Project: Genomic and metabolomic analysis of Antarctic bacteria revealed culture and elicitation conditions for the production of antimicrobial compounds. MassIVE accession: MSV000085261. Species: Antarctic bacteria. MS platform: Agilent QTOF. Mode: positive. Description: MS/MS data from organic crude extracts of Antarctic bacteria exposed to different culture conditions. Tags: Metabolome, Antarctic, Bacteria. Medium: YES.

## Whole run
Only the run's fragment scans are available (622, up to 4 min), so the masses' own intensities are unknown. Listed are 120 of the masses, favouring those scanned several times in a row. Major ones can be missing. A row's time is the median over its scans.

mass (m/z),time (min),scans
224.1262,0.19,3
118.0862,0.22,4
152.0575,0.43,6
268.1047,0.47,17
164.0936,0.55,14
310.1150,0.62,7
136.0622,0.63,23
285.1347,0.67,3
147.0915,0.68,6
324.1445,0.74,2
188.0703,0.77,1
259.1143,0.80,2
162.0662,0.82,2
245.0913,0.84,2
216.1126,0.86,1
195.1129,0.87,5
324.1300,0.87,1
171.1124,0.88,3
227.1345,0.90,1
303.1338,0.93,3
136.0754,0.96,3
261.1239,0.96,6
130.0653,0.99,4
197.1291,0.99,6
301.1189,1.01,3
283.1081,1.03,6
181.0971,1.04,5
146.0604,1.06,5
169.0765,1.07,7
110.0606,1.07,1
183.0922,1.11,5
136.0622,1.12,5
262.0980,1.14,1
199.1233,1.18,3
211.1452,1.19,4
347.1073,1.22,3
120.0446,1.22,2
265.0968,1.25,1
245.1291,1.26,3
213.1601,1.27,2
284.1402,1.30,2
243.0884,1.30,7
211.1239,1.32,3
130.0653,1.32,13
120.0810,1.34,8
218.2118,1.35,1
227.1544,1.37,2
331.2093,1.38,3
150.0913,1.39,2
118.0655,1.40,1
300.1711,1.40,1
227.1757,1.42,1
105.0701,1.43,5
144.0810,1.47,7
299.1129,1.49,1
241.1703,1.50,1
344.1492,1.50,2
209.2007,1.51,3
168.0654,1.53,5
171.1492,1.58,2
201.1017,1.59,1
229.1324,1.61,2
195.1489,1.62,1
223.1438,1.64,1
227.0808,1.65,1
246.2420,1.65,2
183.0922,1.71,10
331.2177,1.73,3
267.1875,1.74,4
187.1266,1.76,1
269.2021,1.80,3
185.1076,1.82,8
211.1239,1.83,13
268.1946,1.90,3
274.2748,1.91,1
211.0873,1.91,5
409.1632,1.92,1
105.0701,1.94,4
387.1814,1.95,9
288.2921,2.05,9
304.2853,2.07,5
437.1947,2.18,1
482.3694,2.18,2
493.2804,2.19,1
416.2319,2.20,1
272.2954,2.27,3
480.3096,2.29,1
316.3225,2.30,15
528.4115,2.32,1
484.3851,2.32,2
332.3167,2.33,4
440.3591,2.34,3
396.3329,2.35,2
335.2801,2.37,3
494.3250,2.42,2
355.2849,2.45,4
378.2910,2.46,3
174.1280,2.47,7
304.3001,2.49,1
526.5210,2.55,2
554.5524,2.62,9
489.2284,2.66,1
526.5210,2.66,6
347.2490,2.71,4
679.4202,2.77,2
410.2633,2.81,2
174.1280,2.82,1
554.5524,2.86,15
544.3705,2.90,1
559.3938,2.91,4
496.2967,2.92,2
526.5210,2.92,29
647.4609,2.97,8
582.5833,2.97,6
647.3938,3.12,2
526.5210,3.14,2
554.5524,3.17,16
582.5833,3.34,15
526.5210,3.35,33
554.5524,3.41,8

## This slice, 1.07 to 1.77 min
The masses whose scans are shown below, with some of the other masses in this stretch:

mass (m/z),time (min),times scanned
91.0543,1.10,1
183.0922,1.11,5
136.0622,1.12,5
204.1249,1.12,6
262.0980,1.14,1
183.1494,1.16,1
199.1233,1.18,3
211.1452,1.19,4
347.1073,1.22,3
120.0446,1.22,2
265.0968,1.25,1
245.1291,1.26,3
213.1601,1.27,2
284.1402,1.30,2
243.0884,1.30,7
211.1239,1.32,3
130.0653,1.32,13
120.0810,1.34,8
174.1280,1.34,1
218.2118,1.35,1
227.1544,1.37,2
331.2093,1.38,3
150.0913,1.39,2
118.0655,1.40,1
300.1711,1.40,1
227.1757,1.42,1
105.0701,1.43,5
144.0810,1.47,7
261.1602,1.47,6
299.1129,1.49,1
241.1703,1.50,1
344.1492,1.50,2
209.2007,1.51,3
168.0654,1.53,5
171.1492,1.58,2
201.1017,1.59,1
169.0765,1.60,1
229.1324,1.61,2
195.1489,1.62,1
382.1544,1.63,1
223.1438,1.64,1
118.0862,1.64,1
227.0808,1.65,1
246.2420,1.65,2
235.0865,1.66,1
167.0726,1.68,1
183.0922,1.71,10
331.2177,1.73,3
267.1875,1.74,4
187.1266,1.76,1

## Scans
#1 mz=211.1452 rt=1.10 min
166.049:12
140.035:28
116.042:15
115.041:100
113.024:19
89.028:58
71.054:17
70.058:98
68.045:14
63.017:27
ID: Ion formula probably C11H19N2O2+. This scan alone may not settle the call. Some main peaks are unassigned, so the spectrum may be mixed.

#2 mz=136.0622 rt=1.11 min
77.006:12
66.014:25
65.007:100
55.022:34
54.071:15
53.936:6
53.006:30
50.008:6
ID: Ion formula probably C5H6N5+. This scan alone may not settle the call. Some main peaks are unassigned, so the spectrum may be mixed.

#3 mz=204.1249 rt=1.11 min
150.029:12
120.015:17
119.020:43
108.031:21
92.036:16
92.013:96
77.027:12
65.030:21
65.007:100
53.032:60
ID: Ion formula probably C10H14N5+. This scan alone may not settle the call. Some main peaks are unassigned, so the spectrum may be mixed.

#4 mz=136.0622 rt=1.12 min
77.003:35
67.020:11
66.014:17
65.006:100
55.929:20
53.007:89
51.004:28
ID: Ion formula probably C5H6N5+. This scan alone may not settle the call. Some main peaks are unassigned, so the spectrum may be mixed.

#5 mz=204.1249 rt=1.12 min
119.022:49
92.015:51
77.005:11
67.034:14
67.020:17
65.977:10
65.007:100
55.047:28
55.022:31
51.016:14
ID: Ion formula probably C10H14N5+. This scan alone may not settle the call. Some main peaks are unassigned, so the spectrum may be mixed.

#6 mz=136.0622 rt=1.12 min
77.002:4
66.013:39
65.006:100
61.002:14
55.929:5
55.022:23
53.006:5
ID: Ion formula probably C5H6N5+. This scan alone may not settle the call. Some main peaks are unassigned, so the spectrum may be mixed.

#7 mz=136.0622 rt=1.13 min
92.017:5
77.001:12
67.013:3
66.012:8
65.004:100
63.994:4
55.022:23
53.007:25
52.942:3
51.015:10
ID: Ion formula probably C5H6N5+. This scan alone may not settle the call. Some main peaks are unassigned, so the spectrum may be mixed.

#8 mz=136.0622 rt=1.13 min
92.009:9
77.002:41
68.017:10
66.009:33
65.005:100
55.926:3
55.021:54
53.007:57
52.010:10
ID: Ion formula probably C5H6N5+. This scan alone may not settle the call. Some main peaks are unassigned, so the spectrum may be mixed.

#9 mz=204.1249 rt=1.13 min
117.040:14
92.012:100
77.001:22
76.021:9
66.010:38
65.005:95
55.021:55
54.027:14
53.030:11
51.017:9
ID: Ion formula probably C10H14N5+. This scan alone may not settle the call. Some main peaks are unassigned, so the spectrum may be mixed.

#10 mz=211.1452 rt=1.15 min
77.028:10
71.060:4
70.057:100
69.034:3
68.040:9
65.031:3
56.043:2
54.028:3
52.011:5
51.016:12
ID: Ion formula probably C11H19N2O2+. This scan alone may not settle the call. Some main peaks are unassigned, so the spectrum may be mixed.

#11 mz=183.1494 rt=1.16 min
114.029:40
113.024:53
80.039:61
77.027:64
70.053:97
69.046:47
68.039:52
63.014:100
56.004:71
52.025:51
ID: Ion formula probably C10H19N2O+. This scan alone may not settle the call. Some main peaks are unassigned, so the spectrum may be mixed.

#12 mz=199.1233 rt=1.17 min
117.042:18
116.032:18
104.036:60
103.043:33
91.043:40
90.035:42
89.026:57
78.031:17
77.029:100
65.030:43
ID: The ion is C13H15N2+. This scan alone may not settle the call. Some main peaks are unassigned, so the spectrum may be mixed.

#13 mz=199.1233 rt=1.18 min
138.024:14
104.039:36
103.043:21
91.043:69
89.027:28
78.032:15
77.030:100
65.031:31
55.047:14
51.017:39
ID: The ion is C13H15N2+. This scan alone may not settle the call. Some main peaks are unassigned, so the spectrum may be mixed.

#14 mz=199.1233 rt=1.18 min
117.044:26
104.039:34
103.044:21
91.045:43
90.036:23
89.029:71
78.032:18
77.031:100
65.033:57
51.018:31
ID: The ion is C13H15N2+. This scan alone may not settle the call. Some main peaks are unassigned, so the spectrum may be mixed.

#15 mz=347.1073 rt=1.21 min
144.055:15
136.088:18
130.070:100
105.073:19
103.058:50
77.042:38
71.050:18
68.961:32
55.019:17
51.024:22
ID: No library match. Formula: undetermined. By mass alone: 55.019 C3H3O+, 51.024 C4H3+.

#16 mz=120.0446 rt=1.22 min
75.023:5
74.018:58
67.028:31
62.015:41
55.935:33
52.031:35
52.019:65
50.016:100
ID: The ion is C7H6NO+. This scan alone may not settle the call.
Peak formulas, by exact mass: 52.019 = C3H2N+ (C4H4O lost)

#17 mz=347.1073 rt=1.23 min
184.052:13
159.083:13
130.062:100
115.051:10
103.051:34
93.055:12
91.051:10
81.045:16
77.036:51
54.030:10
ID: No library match. Formula: undetermined. By mass alone: 81.045 C4H5N2+.

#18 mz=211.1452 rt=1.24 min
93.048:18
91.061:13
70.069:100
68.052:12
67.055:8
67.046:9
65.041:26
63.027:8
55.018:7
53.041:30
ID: The ion is C11H19N2O2+. This scan alone may not settle the call. Some main peaks are unassigned, so the spectrum may be mixed.

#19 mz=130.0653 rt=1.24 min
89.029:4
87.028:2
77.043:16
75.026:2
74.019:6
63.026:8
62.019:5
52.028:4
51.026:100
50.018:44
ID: The ion is C9H8N+. Some main peaks are unassigned, so the spectrum may be mixed.

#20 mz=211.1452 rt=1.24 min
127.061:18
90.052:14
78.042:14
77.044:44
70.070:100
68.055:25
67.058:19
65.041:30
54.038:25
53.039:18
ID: Ion formula probably C11H19N2O2+. This scan alone may not settle the call. Some main peaks are unassigned, so the spectrum may be mixed.

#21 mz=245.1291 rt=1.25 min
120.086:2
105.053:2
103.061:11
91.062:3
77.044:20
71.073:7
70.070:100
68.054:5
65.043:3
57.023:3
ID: Likely formula C14H16N2O2 ([M+H]+, ion C14H17N2O2+). Some main peaks are unassigned, so the spectrum may be mixed.

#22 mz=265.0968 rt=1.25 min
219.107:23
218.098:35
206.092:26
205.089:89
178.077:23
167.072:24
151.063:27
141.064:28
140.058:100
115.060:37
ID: Likely formula C16H12N2O2 ([M+H]+, ion C16H13N2O2+). This scan alone may not settle the call.

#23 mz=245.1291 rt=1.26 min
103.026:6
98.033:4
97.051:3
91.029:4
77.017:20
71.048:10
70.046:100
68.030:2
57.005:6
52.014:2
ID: Ion formula probably C14H17N2O2+. This scan alone may not settle the call. Some main peaks are unassigned, so the spectrum may be mixed.

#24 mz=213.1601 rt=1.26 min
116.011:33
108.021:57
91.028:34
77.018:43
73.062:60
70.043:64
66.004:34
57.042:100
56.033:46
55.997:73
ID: Ion formula probably C11H21N2O2+. This scan alone may not settle the call. Some main peaks are unassigned, so the spectrum may be mixed.

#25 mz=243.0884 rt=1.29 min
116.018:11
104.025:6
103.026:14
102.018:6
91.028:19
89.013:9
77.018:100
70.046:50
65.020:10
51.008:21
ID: The ion is C12H11N4O2+. This scan alone may not settle the call. Some main peaks are unassigned, so the spectrum may be mixed.

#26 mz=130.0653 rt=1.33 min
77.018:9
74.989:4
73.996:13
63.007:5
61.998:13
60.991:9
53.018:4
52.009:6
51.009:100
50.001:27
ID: Likely Quinoline, c1ccc2ncccc2c1 (C9H7N, [M+H]+).
Peak formulas, by exact mass: 50.001 = C3N+ (C6H8 lost)
Chance of each structure for C9H7N [M+H]+: Quinoline, c1ccc2ncccc2c1 0.74 | Isoquinoline, c1ccc2cnccc2c1 0.06 | not listed 0.20

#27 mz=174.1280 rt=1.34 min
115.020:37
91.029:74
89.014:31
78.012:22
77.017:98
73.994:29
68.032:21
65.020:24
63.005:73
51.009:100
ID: The ion is C12H16N+. This scan alone may not settle the call. Some main peaks are unassigned, so the spectrum may be mixed.

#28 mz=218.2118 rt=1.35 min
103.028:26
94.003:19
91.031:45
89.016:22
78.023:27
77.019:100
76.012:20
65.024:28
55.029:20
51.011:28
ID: Ion formula probably C12H28NO2+. This scan alone may not settle the call. Some main peaks are unassigned, so the spectrum may be mixed.

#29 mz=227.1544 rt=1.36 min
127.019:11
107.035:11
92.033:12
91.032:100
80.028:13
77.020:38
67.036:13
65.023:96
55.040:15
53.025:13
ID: Ion formula probably C15H19N2+. This scan alone may not settle the call. Some main peaks are unassigned, so the spectrum may be mixed.

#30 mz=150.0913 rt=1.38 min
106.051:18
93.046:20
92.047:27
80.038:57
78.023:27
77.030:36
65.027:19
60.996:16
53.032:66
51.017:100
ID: Likely formula C9H11NO ([M+H]+, ion C9H12NO+). Some main peaks are unassigned, so the spectrum may be mixed.

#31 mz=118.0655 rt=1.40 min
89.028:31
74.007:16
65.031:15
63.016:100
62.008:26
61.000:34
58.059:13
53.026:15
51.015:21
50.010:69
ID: Ion formula probably C8H8N+. Some main peaks are unassigned, so the spectrum may be mixed.

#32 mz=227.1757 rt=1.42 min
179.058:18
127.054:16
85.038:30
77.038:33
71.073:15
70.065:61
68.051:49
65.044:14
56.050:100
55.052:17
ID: Ion formula probably C12H23N2O2+. This scan alone may not settle the call.
Peak formulas, by exact mass: 85.038 = C3H5N2O+ (C9H18O lost) | 77.038 = C6H5+ | 70.065 = C4H8N+ (C8H15NO2 lost) | 68.051 = C4H6N+ (C8H17NO2 lost) | 56.050 = C3H6N+ (C9H17NO2 lost)
Chance of each structure for C12H22N2O2 [M+H]+: 1-N,2-N-bis(prop-2-enoxy)cyclohexane-1,2-diamine, C=CCONC1CCCCC1NOCC=C 0.10 | CC(=NOCC(O)CNC(C)(C)C)C1C=C1 (in silico) 0.08 | not listed 0.82

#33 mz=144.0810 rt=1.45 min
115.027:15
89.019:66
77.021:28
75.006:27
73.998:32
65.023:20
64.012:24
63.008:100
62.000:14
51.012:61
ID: The ion is C10H10N+. This scan alone may not settle the call. Some main peaks are unassigned, so the spectrum may be mixed.

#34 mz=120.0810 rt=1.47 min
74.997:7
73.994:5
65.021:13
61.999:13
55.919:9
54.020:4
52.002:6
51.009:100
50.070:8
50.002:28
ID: Ion formula probably C8H10N+. This scan alone may not settle the call.
Peak formulas, by exact mass: 50.002 = C3N+ (C5H10 lost)

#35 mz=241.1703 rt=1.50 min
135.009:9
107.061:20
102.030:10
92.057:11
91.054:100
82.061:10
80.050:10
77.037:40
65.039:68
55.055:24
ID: Ion formula probably C16H21N2+.
Peak formulas, by exact mass: 107.061 = C6H7N2+ (C10H14 lost) | 91.054 = C7H7+ (C9H14N2 lost) | 80.050 = C5H6N+ (C11H15N lost) | 77.037 = C6H5+ (C10H16N2 lost) | 65.039 = C5H5+ (C11H16N2 lost) | 55.055 = C4H7+ (C12H14N2 lost)
Chance of each structure for C16H20N2 [M+H]+: Benzathine, c1ccc(CNCCNCc2ccccc2)cc1 0.47 | not listed 0.53

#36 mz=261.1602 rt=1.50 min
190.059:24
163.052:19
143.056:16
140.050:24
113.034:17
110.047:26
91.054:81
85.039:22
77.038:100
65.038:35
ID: Likely formula C15H20N2O2 ([M+H]+, ion C15H21N2O2+). This scan alone may not settle the call.
Peak formulas, by exact mass: 140.050 = C10H6N+ | 113.034 = C4H5N2O2+ (C11H16 lost) | 91.054 = C7H7+ (C8H14N2O2 lost) | 85.039 = C3H5N2O+ (C12H16O lost) | 77.038 = C6H5+ (C9H16N2O2 lost) | 65.038 = C5H5+ (C10H16N2O2 lost)

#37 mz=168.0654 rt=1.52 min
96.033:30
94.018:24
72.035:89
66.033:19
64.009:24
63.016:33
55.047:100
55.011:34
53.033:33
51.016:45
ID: Ion formula probably C8H10NO3+. This scan alone may not settle the call. Some main peaks are unassigned, so the spectrum may be mixed.

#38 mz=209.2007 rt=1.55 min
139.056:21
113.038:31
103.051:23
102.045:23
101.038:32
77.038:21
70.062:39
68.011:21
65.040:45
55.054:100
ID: Ion formula probably C13H25N2+. This scan alone may not settle the call.

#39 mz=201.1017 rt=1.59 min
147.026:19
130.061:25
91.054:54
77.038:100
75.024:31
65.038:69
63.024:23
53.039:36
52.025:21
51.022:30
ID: Likely formula C12H12N2O ([M+H]+, ion C12H13N2O+).
Peak formulas, by exact mass: 91.054 = C7H7+ (C5H6N2O lost) | 77.038 = C6H5+ (C6H8N2O lost) | 65.038 = C5H5+ (C7H8N2O lost) | 63.024 = C5H3+ (C7H10N2O lost) | 53.039 = C4H5+ (C8H8N2O lost) | 51.022 = C4H3+ (C8H10N2O lost)

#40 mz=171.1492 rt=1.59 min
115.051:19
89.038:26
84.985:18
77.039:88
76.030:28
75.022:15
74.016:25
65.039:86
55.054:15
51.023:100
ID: Likely formula C9H18N2O ([M+H]+, ion C9H19N2O+). This scan alone may not settle the call.
Peak formulas, by exact mass: 89.038 = C7H5+ | 77.039 = C6H5+ | 65.039 = C5H5+ | 55.054 = C4H7+ (C5H12N2O lost) | 51.023 = C4H3+

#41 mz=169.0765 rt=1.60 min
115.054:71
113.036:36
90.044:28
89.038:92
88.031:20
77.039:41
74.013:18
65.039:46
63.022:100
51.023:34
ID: Tentatively Norharman, c1ccc2c(c1)[nH]c1cnccc12 (C11H8N2, [M+H]+).
Peak formulas, by exact mass: 115.054 = C9H7+ (C2H2N2 lost) | 89.038 = C7H5+ (C4H4N2 lost) | 77.039 = C6H5+ (C5H4N2 lost) | 65.039 = C5H5+ (C6H4N2 lost) | 63.022 = C5H3+ (C6H6N2 lost) | 51.023 = C4H3+ (C7H6N2 lost)
Chance of each structure for C11H8N2 [M+H]+: Norharman, c1ccc2c(c1)[nH]c1cnccc12 0.52 | C1=Cc2c[nH]c3cccc(c23)C=N1 0.04 | not listed 0.44

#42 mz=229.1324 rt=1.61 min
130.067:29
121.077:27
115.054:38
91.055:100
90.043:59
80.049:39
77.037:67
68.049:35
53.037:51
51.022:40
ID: Ion formula probably C14H17N2O+.
Peak formulas, by exact mass: 121.077 = C7H9N2+ (C7H8O lost) | 115.054 = C9H7+ (C5H10N2O lost) | 91.055 = C7H7+ (C7H10N2O lost) | 80.049 = C5H6N+ (C9H11NO lost) | 77.037 = C6H5+ (C8H12N2O lost) | 68.049 = C4H6N+ (C10H11NO lost) | 53.037 = C4H5+ (C10H12N2O lost) | 51.022 = C4H3+ (C10H14N2O lost)
Chance of each structure for C14H16N2O [M+H]+: COc1ccc(C2NCCn3cccc32)cc1 0.14 | not listed 0.86

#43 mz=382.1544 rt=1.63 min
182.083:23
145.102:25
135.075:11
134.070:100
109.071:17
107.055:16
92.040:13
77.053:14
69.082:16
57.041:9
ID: Tentatively CSc1nc(NCC=C(C)C)c2ncn(C3OC(CO)C(O)C3O)c2n1 (C16H23N5O4S, [M+H]+). Likely class: Purine nucleosides. This scan alone may not settle the call.
Peak formulas, by exact mass: 182.083 = C6H16NO3S+ | 145.102 = C11H13+ | 134.070 = C7H8N3+
Chance of each structure for C16H23N5O4S [M+H]+: CSc1nc(NCC=C(C)C)c2ncn(C3OC(CO)C(O)C3O)c2n1 0.58 | not listed 0.42

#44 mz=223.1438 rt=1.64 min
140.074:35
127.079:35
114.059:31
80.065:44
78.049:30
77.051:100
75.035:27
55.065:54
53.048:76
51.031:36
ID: Ion formula probably C12H19N2O2+. This scan alone may not settle the call. Some main peaks are unassigned, so the spectrum may be mixed.

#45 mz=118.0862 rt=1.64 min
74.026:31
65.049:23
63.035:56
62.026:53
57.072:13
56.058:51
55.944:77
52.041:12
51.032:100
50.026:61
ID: The ion is C5H12NO2+. Some main peaks are unassigned, so the spectrum may be mixed.

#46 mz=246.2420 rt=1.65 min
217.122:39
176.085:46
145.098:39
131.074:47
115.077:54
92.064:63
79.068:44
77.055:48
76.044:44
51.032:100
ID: The ion is C14H32NO2+. This scan alone may not settle the call. Some main peaks are unassigned, so the spectrum may be mixed.

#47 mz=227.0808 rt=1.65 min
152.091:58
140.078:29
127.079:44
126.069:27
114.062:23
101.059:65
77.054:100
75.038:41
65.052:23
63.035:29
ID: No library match. Formula: undetermined.

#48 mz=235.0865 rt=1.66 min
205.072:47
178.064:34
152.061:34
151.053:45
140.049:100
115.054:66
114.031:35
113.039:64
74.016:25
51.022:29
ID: Likely formula C15H10N2O ([M+H]+, ion C15H11N2O+). This scan alone may not settle the call.
Peak formulas, by exact mass: 178.064 = C13H8N+ (C2H3NO lost) | 151.053 = C12H7+ (C3H4N2O lost) | 140.049 = C10H6N+ (C5H5NO lost) | 115.054 = C9H7+ (C6H4N2O lost) | 113.039 = C9H5+ (C6H6N2O lost) | 51.022 = C4H3+ (C11H8N2O lost)
Chance of each structure for C15H10N2O [M+H]+: Cc1cc(=O)c2nccc3c4ccccc4n1c23 0.14 | not listed 0.86

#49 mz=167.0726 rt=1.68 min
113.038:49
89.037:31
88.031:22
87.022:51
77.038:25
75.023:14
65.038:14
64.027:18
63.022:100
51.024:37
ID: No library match. Formula candidates: C7H8FN4+, score 0.21. By mass alone: 51.024 C4H3+.

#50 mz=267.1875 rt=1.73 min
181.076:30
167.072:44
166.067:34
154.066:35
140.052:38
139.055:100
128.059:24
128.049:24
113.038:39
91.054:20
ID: Likely calcium adduct ion: CaC14H29NO+.

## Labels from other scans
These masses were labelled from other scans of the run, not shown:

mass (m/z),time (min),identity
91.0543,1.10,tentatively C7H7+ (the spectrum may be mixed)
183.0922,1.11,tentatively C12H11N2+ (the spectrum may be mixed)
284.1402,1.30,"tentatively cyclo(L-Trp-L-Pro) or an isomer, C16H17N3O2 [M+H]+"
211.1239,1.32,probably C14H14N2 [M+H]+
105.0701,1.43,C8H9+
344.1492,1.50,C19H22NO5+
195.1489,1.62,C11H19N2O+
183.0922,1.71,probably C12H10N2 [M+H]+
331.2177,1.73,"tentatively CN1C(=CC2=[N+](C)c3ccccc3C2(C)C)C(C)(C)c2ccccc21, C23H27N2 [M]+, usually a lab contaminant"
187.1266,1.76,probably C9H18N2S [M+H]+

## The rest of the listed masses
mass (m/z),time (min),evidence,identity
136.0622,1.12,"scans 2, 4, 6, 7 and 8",tentatively C5H6N5+ (the spectrum may be mixed)
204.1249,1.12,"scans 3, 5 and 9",tentatively C10H14N5+ (the spectrum may be mixed)
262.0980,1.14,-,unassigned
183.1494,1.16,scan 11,tentatively C10H19N2O+ (the spectrum may be mixed)
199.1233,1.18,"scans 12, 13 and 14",probably C13H15N2+ (the spectrum may be mixed)
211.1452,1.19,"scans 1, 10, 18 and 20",tentatively C11H19N2O2+ (the spectrum may be mixed)
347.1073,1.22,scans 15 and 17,unassigned
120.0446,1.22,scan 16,probably C7H6NO+
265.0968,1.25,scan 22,probably C16H12N2O2 [M+H]+
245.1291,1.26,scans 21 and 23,probably C14H16N2O2 [M+H]+ (the spectrum may be mixed)
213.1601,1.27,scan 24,tentatively C11H21N2O2+ (the spectrum may be mixed)
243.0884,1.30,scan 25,probably C12H11N4O2+ (the spectrum may be mixed)
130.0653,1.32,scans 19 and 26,"likely Quinoline, C9H7N [M+H]+"
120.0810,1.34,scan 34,tentatively C8H10N+
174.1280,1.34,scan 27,probably C12H16N+ (the spectrum may be mixed)
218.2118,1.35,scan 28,tentatively C12H28NO2+ (the spectrum may be mixed)
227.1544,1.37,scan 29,tentatively C15H19N2+ (the spectrum may be mixed)
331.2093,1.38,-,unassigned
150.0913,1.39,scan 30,probably C9H11NO [M+H]+ (the spectrum may be mixed)
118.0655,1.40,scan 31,tentatively C8H8N+ (the spectrum may be mixed)
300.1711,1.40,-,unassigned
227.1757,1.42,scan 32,tentatively C12H23N2O2+
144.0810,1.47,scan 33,probably C10H10N+ (the spectrum may be mixed)
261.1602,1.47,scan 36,probably C15H20N2O2 [M+H]+
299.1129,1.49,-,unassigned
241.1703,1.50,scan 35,tentatively C16H21N2+
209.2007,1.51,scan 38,tentatively C13H25N2+
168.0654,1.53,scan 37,tentatively C8H10NO3+ (the spectrum may be mixed)
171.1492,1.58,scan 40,probably C9H18N2O [M+H]+
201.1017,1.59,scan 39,probably C12H12N2O [M+H]+
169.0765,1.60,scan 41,"tentatively Norharman, C11H8N2 [M+H]+"
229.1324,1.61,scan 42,tentatively C14H17N2O+
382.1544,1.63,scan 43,"tentatively CSc1nc(NCC=C(C)C)c2ncn(C3OC(CO)C(O)C3O)c2n1, C16H23N5O4S [M+H]+"
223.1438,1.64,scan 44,tentatively C12H19N2O2+ (the spectrum may be mixed)
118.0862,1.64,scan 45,probably C5H12NO2+ (the spectrum may be mixed)
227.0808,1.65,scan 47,unassigned
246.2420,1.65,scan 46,probably C14H32NO2+ (the spectrum may be mixed)
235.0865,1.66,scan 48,probably C15H10N2O [M+H]+
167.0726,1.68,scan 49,unassigned
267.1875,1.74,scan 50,probably a calcium adduct ion